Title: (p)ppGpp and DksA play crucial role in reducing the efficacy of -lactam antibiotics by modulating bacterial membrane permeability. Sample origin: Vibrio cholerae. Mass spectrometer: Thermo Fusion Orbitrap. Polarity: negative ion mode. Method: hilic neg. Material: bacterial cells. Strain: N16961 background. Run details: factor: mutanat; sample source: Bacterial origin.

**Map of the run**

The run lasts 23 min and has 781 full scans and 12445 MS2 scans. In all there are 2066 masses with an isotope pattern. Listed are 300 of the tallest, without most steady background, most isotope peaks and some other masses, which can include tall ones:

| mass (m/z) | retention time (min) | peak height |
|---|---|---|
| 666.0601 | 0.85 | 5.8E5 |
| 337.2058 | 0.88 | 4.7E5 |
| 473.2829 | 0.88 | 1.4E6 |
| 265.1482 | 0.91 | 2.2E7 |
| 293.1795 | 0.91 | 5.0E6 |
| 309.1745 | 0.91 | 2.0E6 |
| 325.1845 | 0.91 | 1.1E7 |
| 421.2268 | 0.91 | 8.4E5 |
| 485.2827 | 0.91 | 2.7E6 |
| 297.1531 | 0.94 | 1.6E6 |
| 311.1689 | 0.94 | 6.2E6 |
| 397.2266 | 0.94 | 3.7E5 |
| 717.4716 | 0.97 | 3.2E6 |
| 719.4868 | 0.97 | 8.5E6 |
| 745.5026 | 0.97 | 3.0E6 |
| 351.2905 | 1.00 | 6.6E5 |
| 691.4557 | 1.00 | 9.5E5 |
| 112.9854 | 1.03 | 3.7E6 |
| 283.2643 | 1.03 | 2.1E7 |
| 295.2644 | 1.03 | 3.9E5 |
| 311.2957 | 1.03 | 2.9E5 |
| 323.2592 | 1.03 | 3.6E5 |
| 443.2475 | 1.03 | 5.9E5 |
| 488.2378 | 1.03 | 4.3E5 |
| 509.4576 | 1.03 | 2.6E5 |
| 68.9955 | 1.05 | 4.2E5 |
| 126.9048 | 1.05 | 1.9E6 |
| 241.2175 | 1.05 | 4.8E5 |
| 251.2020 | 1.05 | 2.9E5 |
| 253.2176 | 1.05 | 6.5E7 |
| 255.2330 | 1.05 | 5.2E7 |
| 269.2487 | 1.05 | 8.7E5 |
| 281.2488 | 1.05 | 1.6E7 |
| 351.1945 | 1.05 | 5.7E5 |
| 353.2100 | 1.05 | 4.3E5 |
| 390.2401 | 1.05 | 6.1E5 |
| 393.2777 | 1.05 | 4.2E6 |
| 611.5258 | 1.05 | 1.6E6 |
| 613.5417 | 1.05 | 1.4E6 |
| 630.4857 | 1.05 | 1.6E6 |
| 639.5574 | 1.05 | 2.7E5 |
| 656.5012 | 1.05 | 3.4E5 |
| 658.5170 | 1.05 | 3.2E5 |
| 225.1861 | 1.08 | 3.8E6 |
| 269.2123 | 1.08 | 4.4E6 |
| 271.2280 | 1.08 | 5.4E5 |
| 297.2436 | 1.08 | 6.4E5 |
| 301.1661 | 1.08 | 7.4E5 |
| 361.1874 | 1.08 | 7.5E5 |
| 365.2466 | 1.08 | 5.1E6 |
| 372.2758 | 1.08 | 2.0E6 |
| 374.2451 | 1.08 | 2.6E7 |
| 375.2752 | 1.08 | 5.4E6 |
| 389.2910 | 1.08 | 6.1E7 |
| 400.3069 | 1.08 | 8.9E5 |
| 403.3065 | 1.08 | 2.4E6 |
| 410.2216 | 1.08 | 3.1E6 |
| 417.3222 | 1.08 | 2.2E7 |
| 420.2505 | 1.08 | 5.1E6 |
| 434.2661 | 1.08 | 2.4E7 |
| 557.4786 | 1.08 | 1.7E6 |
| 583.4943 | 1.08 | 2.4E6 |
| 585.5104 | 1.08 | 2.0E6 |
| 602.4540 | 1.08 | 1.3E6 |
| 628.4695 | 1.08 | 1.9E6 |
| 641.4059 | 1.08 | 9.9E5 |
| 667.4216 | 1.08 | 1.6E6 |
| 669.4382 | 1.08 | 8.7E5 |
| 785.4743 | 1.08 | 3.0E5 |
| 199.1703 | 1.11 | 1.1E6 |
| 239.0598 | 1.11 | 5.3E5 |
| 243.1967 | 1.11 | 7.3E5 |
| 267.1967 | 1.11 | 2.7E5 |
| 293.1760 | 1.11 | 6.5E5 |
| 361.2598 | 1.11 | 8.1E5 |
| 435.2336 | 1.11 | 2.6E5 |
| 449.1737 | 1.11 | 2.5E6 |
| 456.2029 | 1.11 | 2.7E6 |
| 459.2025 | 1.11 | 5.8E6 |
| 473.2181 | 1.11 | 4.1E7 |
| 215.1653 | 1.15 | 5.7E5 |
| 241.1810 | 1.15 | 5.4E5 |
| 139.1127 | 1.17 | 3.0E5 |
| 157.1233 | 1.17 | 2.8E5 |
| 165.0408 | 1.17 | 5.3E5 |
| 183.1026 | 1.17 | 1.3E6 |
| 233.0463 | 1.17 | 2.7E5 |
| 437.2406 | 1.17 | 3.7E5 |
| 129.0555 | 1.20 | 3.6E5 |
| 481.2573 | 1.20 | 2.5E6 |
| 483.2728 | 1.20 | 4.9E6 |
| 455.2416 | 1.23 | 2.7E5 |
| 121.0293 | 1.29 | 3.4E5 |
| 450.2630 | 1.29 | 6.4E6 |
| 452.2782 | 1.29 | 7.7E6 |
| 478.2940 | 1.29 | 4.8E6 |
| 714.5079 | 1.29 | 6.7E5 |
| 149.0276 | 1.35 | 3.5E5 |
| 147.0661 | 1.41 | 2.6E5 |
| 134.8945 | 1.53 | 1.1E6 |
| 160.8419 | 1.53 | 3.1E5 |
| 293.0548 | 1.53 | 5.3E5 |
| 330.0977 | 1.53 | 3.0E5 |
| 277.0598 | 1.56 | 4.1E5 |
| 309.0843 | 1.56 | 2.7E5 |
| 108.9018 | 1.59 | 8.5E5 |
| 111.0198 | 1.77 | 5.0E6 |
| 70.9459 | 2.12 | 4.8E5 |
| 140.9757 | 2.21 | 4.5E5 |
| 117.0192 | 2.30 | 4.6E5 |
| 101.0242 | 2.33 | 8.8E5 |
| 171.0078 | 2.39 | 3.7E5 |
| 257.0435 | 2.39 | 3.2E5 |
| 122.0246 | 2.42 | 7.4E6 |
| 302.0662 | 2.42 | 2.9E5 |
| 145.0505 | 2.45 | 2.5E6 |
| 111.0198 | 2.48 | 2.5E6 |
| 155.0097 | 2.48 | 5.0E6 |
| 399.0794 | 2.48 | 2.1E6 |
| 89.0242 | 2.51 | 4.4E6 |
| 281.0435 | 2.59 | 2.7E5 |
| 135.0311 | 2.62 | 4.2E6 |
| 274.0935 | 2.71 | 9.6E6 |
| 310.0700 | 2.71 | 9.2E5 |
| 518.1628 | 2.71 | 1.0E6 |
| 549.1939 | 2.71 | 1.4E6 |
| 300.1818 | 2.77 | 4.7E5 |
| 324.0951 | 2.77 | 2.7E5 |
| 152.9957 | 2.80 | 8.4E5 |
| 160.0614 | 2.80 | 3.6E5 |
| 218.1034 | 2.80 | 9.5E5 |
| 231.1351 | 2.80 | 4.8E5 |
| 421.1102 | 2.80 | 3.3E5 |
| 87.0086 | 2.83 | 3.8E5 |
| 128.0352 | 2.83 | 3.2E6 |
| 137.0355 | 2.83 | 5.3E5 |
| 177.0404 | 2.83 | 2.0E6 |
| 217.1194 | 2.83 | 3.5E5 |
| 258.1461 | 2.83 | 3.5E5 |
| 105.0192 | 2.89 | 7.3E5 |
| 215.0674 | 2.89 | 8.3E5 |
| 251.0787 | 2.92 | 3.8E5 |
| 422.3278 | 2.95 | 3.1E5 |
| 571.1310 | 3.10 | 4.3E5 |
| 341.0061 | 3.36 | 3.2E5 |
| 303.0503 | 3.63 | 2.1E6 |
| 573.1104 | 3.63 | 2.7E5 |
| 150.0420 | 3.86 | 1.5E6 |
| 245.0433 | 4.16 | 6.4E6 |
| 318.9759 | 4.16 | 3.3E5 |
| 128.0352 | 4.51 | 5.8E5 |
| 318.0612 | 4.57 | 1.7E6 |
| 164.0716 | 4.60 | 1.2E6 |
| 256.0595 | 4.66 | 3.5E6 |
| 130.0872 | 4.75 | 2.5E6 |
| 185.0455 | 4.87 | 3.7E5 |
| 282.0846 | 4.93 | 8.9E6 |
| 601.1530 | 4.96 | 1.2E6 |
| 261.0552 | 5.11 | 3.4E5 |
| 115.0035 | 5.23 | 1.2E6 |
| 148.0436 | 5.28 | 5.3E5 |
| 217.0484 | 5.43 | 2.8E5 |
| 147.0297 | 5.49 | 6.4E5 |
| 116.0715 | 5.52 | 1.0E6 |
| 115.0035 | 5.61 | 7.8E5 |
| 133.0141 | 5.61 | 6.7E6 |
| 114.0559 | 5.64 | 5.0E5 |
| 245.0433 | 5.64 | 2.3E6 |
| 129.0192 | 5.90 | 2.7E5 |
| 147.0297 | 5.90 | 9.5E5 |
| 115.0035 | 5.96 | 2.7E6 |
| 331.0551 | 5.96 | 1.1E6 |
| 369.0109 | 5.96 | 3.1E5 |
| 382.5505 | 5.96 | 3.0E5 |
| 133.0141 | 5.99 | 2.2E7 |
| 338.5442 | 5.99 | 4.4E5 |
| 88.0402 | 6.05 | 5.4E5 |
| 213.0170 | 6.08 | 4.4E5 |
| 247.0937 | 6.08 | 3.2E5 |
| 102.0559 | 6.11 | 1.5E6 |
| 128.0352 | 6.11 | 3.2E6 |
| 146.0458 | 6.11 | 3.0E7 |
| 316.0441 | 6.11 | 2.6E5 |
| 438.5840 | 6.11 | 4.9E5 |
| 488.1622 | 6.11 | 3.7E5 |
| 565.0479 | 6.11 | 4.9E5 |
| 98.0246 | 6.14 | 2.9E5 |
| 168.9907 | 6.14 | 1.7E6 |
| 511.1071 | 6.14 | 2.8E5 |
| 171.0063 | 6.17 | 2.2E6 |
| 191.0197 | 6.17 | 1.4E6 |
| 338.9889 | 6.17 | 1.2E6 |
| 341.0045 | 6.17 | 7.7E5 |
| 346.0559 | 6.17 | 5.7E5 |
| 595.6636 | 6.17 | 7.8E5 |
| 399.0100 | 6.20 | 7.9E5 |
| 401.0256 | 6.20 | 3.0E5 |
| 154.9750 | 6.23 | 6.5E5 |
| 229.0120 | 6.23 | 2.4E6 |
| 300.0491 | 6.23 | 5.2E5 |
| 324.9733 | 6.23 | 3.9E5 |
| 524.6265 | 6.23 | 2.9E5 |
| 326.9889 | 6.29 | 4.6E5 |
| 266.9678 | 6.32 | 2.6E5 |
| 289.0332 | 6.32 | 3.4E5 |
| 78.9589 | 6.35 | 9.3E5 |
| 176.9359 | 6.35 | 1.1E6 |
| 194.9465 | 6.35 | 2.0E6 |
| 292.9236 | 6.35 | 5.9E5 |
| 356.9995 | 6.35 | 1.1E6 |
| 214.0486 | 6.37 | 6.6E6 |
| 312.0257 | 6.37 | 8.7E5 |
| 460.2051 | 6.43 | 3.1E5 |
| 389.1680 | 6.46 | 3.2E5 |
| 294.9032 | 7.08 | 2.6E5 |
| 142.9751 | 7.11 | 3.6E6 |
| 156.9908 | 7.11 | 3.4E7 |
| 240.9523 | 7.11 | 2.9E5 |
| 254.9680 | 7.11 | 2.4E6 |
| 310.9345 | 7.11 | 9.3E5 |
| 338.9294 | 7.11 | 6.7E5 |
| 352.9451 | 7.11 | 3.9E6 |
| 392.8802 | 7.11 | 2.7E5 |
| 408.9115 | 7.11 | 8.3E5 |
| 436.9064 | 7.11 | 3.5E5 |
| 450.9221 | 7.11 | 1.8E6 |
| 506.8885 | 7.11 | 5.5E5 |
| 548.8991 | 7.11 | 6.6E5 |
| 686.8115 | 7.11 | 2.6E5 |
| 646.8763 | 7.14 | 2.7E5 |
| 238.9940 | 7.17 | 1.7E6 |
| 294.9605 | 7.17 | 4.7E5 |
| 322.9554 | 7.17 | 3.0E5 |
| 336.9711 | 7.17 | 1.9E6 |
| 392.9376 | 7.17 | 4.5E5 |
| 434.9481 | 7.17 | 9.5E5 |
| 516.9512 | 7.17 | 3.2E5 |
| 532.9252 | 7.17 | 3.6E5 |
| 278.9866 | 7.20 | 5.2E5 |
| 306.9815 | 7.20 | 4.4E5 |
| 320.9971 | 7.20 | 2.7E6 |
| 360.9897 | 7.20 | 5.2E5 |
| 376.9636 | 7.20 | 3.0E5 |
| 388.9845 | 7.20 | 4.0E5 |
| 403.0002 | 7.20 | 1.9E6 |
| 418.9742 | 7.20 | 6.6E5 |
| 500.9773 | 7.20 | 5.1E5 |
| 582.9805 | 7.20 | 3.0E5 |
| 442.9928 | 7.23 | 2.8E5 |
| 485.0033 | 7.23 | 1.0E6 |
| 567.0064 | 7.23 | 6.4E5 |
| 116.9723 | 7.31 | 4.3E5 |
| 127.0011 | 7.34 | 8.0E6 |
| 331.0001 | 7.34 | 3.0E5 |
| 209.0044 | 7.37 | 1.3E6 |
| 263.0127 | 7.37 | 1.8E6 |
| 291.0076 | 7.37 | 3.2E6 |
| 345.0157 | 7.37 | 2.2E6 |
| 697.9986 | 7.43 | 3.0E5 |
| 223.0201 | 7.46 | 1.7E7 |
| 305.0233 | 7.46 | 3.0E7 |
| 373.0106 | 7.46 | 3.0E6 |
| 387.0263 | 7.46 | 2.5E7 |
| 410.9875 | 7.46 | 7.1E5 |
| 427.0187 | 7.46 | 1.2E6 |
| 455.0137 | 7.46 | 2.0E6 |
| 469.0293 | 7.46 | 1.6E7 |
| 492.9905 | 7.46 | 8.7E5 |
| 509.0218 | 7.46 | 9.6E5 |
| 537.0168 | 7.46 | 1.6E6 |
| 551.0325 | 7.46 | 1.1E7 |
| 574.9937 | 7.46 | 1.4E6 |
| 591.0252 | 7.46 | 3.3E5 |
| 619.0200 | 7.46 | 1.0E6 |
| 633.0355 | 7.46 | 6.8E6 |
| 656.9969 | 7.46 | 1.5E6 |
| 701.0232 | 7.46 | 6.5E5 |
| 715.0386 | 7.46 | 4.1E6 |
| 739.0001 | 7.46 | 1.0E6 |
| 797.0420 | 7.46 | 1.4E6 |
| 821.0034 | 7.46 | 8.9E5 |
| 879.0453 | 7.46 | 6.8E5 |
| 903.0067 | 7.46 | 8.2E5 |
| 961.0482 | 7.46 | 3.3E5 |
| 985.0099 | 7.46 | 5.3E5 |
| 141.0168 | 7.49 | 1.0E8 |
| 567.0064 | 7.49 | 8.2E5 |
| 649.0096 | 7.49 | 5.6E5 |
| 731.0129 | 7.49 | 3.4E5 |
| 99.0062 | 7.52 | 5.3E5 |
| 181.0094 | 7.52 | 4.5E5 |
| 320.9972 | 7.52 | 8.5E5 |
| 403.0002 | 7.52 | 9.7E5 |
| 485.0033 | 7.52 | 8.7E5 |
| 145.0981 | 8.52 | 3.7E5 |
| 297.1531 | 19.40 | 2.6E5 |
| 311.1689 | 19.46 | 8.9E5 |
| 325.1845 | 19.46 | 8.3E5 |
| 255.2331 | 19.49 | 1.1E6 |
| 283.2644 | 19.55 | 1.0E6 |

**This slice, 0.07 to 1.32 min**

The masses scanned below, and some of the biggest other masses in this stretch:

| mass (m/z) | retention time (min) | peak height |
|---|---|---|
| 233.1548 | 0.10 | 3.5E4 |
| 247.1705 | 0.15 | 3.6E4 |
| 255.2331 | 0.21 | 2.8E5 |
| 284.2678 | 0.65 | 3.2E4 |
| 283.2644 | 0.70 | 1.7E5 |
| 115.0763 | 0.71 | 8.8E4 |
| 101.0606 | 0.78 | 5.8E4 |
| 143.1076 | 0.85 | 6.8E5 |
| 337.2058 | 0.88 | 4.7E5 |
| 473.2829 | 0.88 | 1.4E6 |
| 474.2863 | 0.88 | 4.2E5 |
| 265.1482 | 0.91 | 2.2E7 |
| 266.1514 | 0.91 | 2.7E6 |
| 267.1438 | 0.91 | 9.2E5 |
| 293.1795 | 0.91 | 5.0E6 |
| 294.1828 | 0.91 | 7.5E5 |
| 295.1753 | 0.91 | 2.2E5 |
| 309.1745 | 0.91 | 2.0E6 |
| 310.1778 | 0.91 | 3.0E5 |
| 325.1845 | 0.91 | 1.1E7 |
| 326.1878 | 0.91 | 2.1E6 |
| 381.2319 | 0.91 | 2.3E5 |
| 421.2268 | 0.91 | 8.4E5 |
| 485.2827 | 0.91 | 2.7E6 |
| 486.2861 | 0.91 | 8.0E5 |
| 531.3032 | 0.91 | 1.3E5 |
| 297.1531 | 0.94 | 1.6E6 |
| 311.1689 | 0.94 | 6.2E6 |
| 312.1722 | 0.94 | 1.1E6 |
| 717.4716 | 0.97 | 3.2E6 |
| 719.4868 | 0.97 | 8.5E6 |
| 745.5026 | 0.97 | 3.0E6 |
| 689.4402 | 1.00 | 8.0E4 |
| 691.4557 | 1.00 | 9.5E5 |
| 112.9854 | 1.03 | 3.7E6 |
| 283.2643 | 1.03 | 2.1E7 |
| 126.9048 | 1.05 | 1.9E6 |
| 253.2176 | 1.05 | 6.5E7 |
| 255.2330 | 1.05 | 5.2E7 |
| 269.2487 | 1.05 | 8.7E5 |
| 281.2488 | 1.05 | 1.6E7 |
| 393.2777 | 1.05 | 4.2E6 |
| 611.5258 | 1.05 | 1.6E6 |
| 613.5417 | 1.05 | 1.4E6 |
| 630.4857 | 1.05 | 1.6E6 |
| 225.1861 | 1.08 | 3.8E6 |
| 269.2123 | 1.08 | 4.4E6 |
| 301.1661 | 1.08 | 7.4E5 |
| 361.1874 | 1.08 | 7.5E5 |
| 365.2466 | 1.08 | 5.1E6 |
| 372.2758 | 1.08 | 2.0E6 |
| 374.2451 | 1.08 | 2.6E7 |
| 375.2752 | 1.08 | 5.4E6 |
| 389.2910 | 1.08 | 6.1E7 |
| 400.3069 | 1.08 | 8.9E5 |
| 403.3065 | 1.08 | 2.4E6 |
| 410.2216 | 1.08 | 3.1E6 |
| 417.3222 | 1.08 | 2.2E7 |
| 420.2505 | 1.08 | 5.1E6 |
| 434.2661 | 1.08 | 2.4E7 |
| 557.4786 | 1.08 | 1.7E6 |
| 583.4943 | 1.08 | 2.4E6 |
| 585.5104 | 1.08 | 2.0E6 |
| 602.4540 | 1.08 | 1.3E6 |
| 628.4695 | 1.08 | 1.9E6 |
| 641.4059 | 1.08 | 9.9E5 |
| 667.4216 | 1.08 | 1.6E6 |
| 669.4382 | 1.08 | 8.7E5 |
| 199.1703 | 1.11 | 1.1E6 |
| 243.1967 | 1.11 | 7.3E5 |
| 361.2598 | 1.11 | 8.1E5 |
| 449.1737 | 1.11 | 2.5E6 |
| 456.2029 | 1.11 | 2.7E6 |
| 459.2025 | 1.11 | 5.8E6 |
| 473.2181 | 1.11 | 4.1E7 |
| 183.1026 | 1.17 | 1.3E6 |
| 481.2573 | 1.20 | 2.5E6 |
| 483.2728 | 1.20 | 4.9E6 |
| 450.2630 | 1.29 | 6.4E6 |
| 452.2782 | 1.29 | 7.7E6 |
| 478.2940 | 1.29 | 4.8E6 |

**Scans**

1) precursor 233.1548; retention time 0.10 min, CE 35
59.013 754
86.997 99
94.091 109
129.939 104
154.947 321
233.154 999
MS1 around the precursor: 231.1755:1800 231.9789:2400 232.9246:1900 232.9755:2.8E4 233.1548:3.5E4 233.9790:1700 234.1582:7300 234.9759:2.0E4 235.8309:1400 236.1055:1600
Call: Composition C15H21O2-; not identified further. Confidence 0.97.
Peaks:
233.154: precursor
59.013: C2H3O2-

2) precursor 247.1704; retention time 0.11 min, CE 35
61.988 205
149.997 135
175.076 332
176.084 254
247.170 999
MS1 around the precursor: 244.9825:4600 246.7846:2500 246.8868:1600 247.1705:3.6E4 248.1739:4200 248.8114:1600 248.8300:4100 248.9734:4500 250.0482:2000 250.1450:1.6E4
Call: Composition C16H23O2-; not identified further. Confidence 0.99.
Peaks:
247.170: precursor
176.084: C11H12O2-•
175.076: C11H11O2- (C5H12 lost)

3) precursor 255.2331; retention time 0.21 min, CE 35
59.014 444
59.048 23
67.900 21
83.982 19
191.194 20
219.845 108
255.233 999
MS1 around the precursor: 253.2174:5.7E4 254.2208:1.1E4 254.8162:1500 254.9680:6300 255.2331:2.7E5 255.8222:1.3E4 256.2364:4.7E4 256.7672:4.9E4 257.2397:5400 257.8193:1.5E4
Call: Composition C16H31O2-; not identified further. Confidence 0.93.
Structure candidates for C16H32O2 [M-H]-, most likely first:
tetradecan-2-yl acetate, CCCCCCCCCCCCC(C)OC(C)=O, p=0.10
Tetradecyl acetate, CCCCCCCCCCCCCCOC(C)=O, p=0.07
tetradecan-6-yl acetate, CCCCCCCCC(CCCCC)OC(C)=O, p=0.04
tetradecan-7-yl acetate, CCCCCCCC(CCCCCC)OC(C)=O, p=0.04
not listed, p=0.75
Peaks:
255.233: precursor
59.014: C2H3O2-

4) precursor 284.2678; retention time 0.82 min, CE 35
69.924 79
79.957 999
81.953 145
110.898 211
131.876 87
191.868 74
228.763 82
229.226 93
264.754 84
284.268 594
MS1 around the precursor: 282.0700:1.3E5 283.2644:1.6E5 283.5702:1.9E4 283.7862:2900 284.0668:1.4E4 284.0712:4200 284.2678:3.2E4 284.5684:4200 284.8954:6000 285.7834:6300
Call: Ion formula probably C18H35O2-. What was isolated is the M+1 isotope of that ion. The spectrum may be mixed.

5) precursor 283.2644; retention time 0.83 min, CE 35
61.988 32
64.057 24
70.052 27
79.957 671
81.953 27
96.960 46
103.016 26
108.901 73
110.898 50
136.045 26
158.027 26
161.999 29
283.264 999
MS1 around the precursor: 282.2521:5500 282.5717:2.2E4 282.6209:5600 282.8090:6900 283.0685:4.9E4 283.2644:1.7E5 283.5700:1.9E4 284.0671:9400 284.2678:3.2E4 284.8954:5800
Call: Ion formula probably C18H35O2-.

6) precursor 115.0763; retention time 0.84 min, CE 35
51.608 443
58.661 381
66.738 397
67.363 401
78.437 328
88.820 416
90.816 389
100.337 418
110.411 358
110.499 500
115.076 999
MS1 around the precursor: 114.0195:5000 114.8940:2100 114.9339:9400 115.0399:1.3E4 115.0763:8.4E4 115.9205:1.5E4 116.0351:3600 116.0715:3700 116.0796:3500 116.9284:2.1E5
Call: Ion formula probably C6H11O2-. This scan alone may not settle the call. Some main peaks are unassigned, so the spectrum may be mixed.

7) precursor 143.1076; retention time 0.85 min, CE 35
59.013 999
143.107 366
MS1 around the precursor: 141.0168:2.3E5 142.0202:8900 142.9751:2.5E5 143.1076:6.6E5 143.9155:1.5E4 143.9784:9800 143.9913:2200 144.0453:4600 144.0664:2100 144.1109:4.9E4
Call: Ion C8H15O2-, likely [M-H]- of C8H16O2; structure open. Confidence 0.75.
Structure candidates for C8H16O2 [M-H]-, most likely first:
Hexyl acetate, CCCCCCOC(C)=O, p=0.25
not listed, p=0.75
Peaks:
143.107: precursor
59.013: C2H3O2- (C6H12 lost)

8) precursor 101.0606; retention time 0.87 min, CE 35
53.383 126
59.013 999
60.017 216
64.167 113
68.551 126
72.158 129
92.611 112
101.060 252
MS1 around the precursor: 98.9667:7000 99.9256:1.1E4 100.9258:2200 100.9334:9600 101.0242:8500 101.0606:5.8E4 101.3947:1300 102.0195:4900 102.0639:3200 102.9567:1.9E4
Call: Ion C5H9O2-, likely [M-H]- of C5H10O2; structure open. Confidence 0.78.
Structure candidates for C5H10O2 [M-H]-, most likely first:
Propyl acetate, CCCOC(C)=O, p=0.11
Isopropyl acetate, CC(=O)OC(C)C, p=0.11
not listed, p=0.78
Peaks:
101.060: precursor
59.013: C2H3O2- (C3H6 lost)

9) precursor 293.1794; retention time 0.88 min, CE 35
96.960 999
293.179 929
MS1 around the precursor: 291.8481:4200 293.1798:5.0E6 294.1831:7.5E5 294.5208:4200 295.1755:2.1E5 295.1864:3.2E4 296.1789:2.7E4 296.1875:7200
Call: Ion C14H29O4S-, likely [M-H]- of C14H30O4S; structure open. Confidence 0.98.
Peaks:
293.179: precursor
96.960: HO4S-

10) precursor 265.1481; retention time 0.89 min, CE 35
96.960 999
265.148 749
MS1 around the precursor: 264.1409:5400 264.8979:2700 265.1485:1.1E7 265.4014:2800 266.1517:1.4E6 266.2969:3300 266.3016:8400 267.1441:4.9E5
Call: Dodecyl sulfate, CCCCCCCCCCCCOS(=O)(=O)O or a close isomer (C12H26O4S, [M-H]-). Confidence 0.91.
Peaks:
265.148: precursor
96.960: HO4S-

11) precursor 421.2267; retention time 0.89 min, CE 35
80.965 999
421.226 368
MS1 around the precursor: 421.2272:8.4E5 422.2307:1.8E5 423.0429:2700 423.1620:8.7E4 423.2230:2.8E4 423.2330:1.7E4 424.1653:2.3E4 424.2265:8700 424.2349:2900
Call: Ion C20H37O7S-, likely [M-H]- of C20H38O7S; structure open. Confidence 0.98.
Peaks:
421.226: precursor
80.965: HO3S-

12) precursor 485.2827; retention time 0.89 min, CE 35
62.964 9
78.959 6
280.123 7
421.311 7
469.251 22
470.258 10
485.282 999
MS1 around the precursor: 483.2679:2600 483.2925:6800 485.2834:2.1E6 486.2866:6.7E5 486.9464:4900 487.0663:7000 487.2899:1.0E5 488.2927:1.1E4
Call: Ion formula probably C29H42O4P-. Confidence 0.70.
Structure candidates for C29H43O4P [M-H]-, most likely first:
CC(C)(C)c1cc2c(c(C(C)(C)C)c1)OP(=O)(O)Oc1c(cc(C(C)(C)C)cc1C(C)(C)C)C2, p=0.15
not listed, p=0.85
Peaks:
485.282: precursor
470.258: C28H39O4P-•
469.251: C28H38O4P- (CH4 lost)
280.123: C15H21O3P-•
78.959: O3P-

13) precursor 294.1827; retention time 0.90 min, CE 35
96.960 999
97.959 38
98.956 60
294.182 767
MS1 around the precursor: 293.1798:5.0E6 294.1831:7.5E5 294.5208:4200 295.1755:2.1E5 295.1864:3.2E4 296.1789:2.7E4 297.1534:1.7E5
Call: Ion C14H29O4S-, likely [M-H]- of C14H30O4S; structure open. What was isolated is the M+1 isotope of that ion. Confidence 0.92.

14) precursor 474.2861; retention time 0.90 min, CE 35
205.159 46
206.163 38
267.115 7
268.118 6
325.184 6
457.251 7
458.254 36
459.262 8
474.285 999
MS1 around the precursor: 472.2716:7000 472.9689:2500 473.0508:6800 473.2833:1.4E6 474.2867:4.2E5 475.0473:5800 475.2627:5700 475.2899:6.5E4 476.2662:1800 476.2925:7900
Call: Ion formula probably C27H40NO6-. This scan alone may not settle the call. Confidence 0.87.
Peaks:
474.285: precursor
459.262: C26H37NO6-•
458.254: C26H36NO6- (CH4 lost)
268.118: C13H18NO5-
205.159: C14H21O-

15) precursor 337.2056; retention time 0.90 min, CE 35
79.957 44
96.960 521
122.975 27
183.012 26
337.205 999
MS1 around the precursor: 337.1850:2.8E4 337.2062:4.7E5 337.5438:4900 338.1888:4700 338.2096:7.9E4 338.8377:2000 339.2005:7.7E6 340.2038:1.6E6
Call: Likely 2-tetradecoxyethyl hydrogen sulfate, CCCCCCCCCCCCCCOCCOS(=O)(=O)O or a close isomer (C16H34O5S, [M-H]-). Confidence 0.79.
Peaks:
337.205: precursor
122.975: C2H3O4S-
96.960: HO4S-

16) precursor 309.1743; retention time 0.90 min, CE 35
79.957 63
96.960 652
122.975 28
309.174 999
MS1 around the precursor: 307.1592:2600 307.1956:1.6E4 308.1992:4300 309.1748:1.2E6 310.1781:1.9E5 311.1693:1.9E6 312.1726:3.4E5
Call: Likely C12-ae1s (tentative), CCCCCCCCCCCCOCCOS(=O)(=O)O or a close isomer (C14H30O5S, [M-H]-). Confidence 0.81. Likely class: Organic sulfuric acids and derivatives.
Peaks:
309.174: precursor
122.975: C2H3O4S-
96.960: HO4S-

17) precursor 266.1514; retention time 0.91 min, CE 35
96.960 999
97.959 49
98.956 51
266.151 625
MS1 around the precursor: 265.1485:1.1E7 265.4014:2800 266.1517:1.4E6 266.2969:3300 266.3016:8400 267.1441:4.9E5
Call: Likely Dodecyl sulfate, CCCCCCCCCCCCOS(=O)(=O)O or a close isomer (C12H26O4S, [M-H]-). Confidence 0.85. Likely class: Organic sulfuric acids and derivatives. What was isolated is the M+1 isotope of that ion.

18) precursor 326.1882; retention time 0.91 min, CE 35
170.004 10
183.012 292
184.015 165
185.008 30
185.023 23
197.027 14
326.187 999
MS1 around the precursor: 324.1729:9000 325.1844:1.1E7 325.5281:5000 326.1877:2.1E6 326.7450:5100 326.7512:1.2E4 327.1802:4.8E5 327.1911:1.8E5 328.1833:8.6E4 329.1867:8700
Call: [M-H]- of C18H30O3S; a weak lead is 4-dodecan-6-ylbenzenesulfonic acid, CCCCCCC(CCCCC)c1ccc(S(=O)(=O)O)cc1 or something close to it. Confidence 0.51. Likely class: Benzene and substituted derivatives. What was isolated is the M+1 isotope of that ion.

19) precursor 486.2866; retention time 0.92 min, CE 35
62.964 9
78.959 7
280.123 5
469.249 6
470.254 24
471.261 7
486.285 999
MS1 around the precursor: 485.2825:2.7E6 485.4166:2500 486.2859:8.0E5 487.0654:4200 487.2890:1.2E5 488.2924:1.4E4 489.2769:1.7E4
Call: Ion formula probably C29H42O4P-. What was isolated is the M+1 isotope of that ion.

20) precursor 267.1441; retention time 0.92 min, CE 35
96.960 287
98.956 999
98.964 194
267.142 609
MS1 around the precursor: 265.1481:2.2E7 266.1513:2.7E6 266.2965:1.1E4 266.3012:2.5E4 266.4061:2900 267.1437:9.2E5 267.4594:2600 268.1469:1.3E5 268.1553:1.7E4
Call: Ion formula probably C12H25O4S-. What was isolated is the M+2 isotope of that ion.

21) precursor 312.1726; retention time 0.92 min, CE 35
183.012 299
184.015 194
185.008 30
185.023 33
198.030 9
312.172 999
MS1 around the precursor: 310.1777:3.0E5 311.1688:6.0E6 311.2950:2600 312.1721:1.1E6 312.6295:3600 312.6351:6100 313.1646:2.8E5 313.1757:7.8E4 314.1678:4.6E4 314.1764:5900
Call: Ion C17H27O3S-, likely [M-H]- of C17H28O3S; structure open. What was isolated is the M+1 isotope of that ion. Confidence 0.93.

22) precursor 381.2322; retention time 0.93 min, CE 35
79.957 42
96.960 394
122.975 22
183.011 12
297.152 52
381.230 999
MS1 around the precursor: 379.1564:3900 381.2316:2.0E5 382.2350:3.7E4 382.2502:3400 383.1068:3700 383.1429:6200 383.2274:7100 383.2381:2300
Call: [M-H]- of C18H38O6S; a weak lead is 2-(2-tetradecoxyethoxy)ethyl hydrogen sulfate, CCCCCCCCCCCCCCOCCOCCOS(=O)(=O)O or something close to it. Confidence 0.57.
Peaks:
381.230: precursor
297.152: C16H25O3S-
122.975: C2H3O4S-
96.960: HO4S-

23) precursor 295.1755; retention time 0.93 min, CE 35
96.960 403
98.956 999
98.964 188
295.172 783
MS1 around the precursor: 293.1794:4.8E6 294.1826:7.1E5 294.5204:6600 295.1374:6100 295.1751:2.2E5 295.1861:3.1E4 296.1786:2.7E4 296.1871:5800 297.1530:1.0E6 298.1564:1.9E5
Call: Likely inorganic or metal-containing ion. Confidence 0.80.

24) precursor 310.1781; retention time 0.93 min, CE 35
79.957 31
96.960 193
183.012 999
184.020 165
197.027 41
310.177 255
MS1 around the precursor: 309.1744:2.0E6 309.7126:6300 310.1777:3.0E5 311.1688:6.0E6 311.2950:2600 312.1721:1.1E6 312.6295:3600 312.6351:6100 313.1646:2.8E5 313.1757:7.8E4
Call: Ion formula probably C14H29O5S-. What was isolated is the M+1 isotope of that ion.

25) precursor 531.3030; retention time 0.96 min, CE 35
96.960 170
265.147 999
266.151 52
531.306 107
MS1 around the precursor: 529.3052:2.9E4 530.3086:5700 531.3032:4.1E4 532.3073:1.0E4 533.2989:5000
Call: Appears at about the same time as scan 10, and the two masses fit one molecule, C12H26O4S, as [M-H]- there and [2M-H]- here. The ion is then C24H51O8S2-.
Peaks:
531.306: precursor
265.147: C12H25O4S-
96.960: HO4S-

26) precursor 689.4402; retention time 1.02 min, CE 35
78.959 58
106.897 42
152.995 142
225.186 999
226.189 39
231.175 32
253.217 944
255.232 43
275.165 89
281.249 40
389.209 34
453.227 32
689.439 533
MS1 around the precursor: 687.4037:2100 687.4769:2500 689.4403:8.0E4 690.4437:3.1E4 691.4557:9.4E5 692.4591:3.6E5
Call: phosphatidylglycerol (or its isomer BMP); PG 14:1_16:1; C36H67O10P; [M-H]-. Double-bond positions are not determined.
Peaks:
689.439: precursor
275.165: C17H23O3-
255.232: C16H31O2-
253.217: C16H29O2-
225.186: C14H25O2-
152.995: C3H6O5P-
78.959: O3P-

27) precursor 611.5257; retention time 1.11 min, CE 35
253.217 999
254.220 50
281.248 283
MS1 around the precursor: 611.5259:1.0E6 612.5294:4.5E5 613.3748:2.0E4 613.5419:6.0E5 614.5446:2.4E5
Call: The ion is best explained as C37H71O6-.
Peaks:
281.248: C18H33O2-
253.217: C16H29O2-

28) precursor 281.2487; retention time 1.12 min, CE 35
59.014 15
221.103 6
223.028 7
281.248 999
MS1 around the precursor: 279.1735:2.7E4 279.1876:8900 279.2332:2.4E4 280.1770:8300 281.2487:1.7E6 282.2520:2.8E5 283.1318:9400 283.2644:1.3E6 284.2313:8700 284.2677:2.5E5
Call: Composition C18H33O2-; not identified further. May be an in-source fragment. Confidence 0.92.
Peaks:
281.248: precursor
59.014: C2H3O2-

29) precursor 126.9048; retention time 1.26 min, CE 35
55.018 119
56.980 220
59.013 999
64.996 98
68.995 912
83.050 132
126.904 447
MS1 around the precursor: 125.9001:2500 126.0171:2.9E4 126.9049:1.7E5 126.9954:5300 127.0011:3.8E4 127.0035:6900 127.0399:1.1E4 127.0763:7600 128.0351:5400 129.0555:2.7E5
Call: Formula: undetermined. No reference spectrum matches.

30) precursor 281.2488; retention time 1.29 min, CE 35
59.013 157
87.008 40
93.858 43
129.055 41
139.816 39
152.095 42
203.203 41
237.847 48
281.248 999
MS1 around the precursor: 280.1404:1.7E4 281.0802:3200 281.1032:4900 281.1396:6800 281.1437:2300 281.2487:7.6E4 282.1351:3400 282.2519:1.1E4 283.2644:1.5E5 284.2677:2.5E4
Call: Ion formula probably C18H33O2-. May be an in-source fragment.

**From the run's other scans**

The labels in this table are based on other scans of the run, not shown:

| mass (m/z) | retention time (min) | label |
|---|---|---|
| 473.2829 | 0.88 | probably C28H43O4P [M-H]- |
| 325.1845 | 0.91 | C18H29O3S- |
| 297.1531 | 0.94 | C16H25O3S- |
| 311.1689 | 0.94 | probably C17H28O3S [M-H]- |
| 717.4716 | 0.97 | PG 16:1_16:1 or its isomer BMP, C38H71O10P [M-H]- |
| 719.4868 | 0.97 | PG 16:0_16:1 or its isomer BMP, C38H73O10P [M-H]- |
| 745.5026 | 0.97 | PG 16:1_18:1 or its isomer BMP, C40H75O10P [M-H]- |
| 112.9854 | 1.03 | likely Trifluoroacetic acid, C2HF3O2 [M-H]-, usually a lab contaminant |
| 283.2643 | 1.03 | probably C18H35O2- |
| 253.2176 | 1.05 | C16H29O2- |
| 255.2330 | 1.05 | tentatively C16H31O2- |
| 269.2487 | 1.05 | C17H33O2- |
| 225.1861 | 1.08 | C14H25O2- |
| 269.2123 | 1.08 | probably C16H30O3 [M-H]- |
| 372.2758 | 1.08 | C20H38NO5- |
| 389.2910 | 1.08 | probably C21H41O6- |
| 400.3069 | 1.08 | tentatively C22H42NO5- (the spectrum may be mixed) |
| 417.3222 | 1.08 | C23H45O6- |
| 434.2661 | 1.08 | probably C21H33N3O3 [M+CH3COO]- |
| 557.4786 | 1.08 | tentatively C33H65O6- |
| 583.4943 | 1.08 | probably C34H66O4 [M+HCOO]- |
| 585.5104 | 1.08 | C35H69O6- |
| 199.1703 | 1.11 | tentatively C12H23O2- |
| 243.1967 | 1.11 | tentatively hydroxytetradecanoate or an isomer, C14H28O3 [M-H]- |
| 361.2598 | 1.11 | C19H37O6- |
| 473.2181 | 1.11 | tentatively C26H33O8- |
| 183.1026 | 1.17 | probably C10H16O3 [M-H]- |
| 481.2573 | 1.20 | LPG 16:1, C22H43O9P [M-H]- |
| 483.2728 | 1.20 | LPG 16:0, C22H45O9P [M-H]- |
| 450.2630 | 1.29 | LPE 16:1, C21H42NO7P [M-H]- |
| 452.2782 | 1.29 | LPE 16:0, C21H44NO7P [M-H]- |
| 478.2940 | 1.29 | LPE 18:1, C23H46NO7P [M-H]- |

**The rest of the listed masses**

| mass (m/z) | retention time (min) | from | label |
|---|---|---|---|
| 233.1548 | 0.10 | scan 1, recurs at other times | C15H21O2- (perhaps background, or a peak's tail) |
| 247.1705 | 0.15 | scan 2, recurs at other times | C16H23O2- (perhaps background, or a peak's tail) |
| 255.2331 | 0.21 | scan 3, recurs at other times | C16H31O2- (perhaps background, or a peak's tail) |
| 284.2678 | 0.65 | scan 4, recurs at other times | perhaps an isotope peak of C18H35O2- (perhaps background, or a peak's tail) |
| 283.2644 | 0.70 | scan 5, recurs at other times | tentatively C18H35O2- (perhaps background, or a peak's tail) |
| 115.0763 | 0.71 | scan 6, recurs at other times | tentatively C6H11O2- (the spectrum may be mixed) (perhaps background, or a peak's tail) |
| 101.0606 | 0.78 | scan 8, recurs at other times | probably C5H10O2 [M-H]- (perhaps background, or a peak's tail) |
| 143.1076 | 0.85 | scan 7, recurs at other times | probably C8H16O2 [M-H]- (perhaps background, or a peak's tail) |
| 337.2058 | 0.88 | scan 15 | likely 2-tetradecoxyethyl hydrogen sulfate or an isomer, C16H34O5S [M-H]-, usually a lab contaminant |
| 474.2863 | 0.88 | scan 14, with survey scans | probably an isotope peak of 473.2829, and not the ion that its scan alone suggests |
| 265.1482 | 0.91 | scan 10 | Dodecyl sulfate or an isomer, C12H26O4S [M-H]-, usually a lab contaminant |
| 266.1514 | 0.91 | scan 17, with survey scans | probably an isotope peak of 265.1482 |
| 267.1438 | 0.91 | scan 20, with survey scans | probably an isotope peak of 265.1482 |
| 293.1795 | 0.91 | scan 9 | probably C14H30O4S [M-H]- |
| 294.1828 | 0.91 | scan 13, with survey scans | probably an isotope peak of 293.1795 |
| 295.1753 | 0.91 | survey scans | probably an isotope peak of 293.1795 |
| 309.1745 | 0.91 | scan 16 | likely C12-ae1s (tentative) or an isomer, C14H30O5S [M-H]-, usually a lab contaminant |
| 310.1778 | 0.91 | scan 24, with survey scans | probably an isotope peak of 309.1745 |
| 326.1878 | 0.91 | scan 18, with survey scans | probably an isotope peak of 325.1845 |
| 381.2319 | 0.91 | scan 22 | tentatively 2-(2-tetradecoxyethoxy)ethyl hydrogen sulfate or an isomer, C18H38O6S [M-H]-, usually a lab contaminant |
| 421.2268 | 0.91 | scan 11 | probably C20H38O7S [M-H]- |
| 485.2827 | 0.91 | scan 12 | tentatively C29H42O4P- |
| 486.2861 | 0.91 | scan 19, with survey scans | probably an isotope peak of 485.2827 |
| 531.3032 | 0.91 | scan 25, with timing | probably [2M-H]- of the molecule that gives 265.1482 (Dodecyl sulfate or an isomer), usually a lab contaminant |
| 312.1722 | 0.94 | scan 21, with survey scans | probably an isotope peak of 311.1689 |
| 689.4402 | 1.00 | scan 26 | PG 14:1_16:1 or its isomer BMP, C36H67O10P [M-H]- |
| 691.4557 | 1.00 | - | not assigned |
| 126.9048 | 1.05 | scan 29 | not assigned |
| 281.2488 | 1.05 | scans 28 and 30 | C18H33O2- |
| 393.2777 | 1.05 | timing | probably [M+Cl]- of the molecule that gives 417.3222 (C21H42O4) |
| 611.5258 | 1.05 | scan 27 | C37H71O6- |
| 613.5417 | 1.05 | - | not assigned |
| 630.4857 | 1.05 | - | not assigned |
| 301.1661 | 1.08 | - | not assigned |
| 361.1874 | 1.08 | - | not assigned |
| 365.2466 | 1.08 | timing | probably [M+Cl]- of the molecule that gives 389.2910 (C19H38O4) |
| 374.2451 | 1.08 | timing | probably [M-H]- of the molecule that gives 434.2661 (C21H33N3O3) |
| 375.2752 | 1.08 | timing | probably [M+HCOO]- of the molecule that gives 389.2910 (C19H38O4) |
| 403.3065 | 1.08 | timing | probably [M+HCOO]- of the molecule that gives 417.3222 (C21H42O4) |
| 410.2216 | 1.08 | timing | probably [M+Cl]- of the molecule that gives 434.2661 (C21H33N3O3) |
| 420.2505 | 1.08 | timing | probably [M+HCOO]- of the molecule that gives 434.2661 (C21H33N3O3) |
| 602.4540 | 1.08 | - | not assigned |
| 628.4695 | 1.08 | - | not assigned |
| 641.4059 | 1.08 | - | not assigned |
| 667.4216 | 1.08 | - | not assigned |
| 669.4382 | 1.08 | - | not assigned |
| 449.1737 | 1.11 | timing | probably [M+Cl]- of the molecule that gives 473.2181 (tentatively C24H30O6) |
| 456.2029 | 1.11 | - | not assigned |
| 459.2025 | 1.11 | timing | probably [M+HCOO]- of the molecule that gives 473.2181 (tentatively C24H30O6) |

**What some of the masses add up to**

- At 0.91 min, 2 masses probably come from one molecule, Dodecyl sulfate or an isomer (C12H26O4S), usually a lab contaminant: 265.1482 [M-H]- and 531.3032 [2M-H]-.
- At 1.08 min, 4 masses probably come from one molecule, C21H33N3O3: 434.2661 [M+CH3COO]-, 374.2451 [M-H]-, 420.2505 [M+HCOO]- and 410.2216 [M+Cl]-.
- At 1.08 min, 3 masses probably come from one molecule, C19H38O4: 389.2910 [M+CH3COO]-, 375.2752 [M+HCOO]- and 365.2466 [M+Cl]-.
- At 1.08 min, 3 masses probably come from one molecule, C21H42O4: 417.3222 [M+CH3COO]-, 403.3065 [M+HCOO]- and 393.2777 [M+Cl]-.
- At 1.11 min, 3 masses probably come from one molecule, C24H30O6: 473.2181 [M+CH3COO]-, 459.2025 [M+HCOO]- and 449.1737 [M+Cl]-.